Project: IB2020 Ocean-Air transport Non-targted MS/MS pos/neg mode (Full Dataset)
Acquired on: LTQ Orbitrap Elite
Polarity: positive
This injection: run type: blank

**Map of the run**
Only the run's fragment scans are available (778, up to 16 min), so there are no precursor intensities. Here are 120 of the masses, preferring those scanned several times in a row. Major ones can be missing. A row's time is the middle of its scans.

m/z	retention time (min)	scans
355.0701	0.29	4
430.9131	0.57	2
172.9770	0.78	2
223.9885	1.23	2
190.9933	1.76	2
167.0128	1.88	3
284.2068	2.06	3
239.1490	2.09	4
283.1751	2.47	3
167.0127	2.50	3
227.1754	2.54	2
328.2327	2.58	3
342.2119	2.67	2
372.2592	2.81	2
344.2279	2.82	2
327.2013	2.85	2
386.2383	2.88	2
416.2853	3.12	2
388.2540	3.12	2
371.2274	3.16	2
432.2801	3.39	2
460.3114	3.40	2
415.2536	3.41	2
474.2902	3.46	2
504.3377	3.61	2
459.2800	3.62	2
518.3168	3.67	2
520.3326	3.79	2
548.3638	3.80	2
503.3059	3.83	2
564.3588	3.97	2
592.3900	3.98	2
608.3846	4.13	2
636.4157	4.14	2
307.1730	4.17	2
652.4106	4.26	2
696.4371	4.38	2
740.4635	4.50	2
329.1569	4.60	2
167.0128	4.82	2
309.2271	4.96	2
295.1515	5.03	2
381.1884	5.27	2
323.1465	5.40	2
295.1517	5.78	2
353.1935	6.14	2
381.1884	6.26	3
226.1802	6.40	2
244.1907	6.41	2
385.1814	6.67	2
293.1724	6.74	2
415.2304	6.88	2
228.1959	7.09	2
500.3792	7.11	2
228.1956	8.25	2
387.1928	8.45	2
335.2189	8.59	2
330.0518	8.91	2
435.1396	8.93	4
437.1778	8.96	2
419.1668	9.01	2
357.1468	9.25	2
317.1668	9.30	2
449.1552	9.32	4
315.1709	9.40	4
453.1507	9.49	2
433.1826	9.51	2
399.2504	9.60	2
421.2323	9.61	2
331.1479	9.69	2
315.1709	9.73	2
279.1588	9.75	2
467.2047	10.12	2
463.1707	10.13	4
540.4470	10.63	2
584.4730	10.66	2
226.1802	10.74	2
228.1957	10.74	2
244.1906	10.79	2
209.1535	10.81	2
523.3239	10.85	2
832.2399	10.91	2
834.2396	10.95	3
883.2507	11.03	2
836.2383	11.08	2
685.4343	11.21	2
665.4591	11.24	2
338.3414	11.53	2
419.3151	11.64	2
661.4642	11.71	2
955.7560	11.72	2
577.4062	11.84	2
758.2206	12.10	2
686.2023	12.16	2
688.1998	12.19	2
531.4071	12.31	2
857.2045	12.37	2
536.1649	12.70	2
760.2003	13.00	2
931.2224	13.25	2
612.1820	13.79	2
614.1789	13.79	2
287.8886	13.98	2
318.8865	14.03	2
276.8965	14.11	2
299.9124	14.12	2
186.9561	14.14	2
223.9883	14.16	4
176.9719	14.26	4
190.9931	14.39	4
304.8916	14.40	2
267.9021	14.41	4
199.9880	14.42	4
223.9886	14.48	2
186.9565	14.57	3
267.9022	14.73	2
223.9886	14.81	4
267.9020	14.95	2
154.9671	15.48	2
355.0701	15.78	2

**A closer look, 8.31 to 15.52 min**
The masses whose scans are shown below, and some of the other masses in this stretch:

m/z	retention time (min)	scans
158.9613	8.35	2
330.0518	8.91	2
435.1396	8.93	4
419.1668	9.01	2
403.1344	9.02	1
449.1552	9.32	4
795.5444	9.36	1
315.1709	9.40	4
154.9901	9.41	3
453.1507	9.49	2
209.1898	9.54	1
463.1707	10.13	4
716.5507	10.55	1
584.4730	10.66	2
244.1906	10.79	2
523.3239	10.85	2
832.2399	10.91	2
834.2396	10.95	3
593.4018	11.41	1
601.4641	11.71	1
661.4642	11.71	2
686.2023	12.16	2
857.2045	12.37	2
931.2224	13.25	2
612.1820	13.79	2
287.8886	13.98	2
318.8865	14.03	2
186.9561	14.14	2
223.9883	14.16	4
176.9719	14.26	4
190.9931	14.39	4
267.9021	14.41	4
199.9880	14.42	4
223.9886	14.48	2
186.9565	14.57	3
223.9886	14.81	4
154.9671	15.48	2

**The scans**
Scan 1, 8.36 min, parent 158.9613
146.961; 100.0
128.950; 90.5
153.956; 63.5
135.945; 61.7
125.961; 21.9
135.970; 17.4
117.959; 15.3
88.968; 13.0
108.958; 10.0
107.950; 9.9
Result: Reads as salt cluster ion. Estimated probability 0.80.

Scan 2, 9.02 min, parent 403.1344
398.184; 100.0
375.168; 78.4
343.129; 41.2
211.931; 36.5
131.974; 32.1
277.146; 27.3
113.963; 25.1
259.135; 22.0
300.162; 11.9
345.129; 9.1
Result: Reads as iron adduct ion (FeC16H31N2O4S+). Estimated probability 0.68.

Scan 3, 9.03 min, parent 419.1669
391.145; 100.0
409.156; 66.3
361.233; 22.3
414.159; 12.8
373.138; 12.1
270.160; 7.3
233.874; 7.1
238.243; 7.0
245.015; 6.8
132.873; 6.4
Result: No confident formula. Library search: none.

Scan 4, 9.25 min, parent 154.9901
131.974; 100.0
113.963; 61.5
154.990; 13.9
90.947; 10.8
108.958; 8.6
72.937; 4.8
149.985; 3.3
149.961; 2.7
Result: Reads as inorganic or metal-containing ion. Estimated probability 0.80.

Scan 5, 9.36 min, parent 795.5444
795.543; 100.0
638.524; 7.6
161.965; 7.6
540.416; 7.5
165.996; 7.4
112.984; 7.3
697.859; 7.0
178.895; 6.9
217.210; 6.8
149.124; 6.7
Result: Ion formula C39H80NaO14+; adduct and structure open. This ion alone may not settle the call.

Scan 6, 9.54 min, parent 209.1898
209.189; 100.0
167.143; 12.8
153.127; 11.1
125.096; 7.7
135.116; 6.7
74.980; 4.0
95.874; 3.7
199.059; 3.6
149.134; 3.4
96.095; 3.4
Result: C14H25O+; most likely C14H24O as [M+H]+. No structure assigned. Estimated probability 0.79.
Assigned peaks:
  125.096: C8H13O+
  135.116: C10H15+
  153.127: C10H17O+
  167.143: C11H19O+
  209.189: precursor

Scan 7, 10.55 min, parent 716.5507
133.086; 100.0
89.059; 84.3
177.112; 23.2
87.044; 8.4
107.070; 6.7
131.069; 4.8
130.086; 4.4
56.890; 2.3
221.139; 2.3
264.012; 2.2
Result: C36H78NO12+; most likely C36H74O12 as [M+NH4]+. No structure assigned. Estimated probability 0.75.
Assigned peaks:
  87.044: C4H7O2+
  89.059: C4H9O2+
  107.070: C4H11O3+
  131.069: C6H11O3+
  133.086: C6H13O3+
  177.112: C8H17O4+
Ranked candidates for C36H74O12 [M+NH4]+:
  CCCCCCCCCCCCCCOCCOCCOCCOCCOCCOCCOCCOCCOCCOCCOCCO: 0.46
  none of these: 0.54

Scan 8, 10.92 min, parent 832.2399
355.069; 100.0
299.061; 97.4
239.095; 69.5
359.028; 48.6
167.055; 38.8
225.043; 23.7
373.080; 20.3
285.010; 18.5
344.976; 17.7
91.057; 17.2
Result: Reads as siloxane background ion. Estimated probability 0.95.

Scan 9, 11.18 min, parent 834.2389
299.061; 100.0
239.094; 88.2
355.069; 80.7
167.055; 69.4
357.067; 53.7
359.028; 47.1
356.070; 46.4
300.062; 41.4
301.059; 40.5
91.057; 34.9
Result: No confident formula. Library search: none.

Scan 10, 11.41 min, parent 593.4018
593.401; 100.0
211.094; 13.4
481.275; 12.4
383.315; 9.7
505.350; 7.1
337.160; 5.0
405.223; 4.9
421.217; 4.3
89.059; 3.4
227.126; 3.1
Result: Ion formula probably C32H58NaO8+.
Assigned peaks:
  211.094: C9H16NaO4+
  227.126: C10H20NaO4+
  337.160: C16H26NaO6+
  383.315: C23H43O4+
  405.223: C21H34NaO6+
  481.275: C24H42NaO8+
  593.401: precursor

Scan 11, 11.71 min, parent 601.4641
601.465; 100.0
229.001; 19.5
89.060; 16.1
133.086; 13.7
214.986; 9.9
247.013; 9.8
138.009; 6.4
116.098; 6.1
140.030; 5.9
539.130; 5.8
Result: Ion formula C32H66NaO8+; adduct and structure open. This ion alone may not settle the call.

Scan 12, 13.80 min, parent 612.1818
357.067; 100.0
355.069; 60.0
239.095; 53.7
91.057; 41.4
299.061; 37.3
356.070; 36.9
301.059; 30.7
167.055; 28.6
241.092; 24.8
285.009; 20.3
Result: No confident formula. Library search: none.

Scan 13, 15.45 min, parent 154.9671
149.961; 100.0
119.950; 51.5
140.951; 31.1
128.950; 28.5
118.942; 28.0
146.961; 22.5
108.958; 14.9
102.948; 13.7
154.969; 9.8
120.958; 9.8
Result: Reads as inorganic or metal-containing ion. Estimated probability 0.80.

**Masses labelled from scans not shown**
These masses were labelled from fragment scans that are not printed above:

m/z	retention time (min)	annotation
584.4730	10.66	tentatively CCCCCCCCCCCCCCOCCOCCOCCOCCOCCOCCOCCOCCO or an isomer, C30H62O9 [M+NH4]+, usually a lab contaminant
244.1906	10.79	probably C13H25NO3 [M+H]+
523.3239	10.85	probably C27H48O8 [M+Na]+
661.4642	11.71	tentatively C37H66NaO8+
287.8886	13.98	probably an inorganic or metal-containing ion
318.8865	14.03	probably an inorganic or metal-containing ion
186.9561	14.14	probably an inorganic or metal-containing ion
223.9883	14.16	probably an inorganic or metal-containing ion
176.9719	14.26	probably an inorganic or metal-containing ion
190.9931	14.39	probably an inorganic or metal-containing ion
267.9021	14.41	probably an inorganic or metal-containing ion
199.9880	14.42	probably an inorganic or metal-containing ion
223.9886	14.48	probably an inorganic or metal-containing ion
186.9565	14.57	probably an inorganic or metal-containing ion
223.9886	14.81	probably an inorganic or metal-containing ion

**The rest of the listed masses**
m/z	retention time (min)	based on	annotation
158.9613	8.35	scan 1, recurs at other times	probably a salt cluster ion (perhaps background, or a peak's tail)
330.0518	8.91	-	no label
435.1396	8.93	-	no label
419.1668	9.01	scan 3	no label
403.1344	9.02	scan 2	probably an iron adduct ion
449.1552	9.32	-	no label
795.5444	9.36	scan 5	probably C39H80NaO14+
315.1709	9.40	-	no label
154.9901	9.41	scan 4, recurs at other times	probably an inorganic or metal-containing ion (perhaps background, or a peak's tail)
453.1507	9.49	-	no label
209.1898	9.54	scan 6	probably C14H24O [M+H]+
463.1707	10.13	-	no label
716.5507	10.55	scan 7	probably C36H74O12 [M+NH4]+, in a PEG-type series, so probably a contaminant
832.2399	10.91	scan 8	probably a siloxane background ion
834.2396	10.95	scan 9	no label
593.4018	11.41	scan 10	tentatively C32H58NaO8+
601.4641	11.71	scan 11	probably C32H66NaO8+
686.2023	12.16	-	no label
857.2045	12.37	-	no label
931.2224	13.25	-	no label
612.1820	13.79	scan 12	no label
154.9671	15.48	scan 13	probably an inorganic or metal-containing ion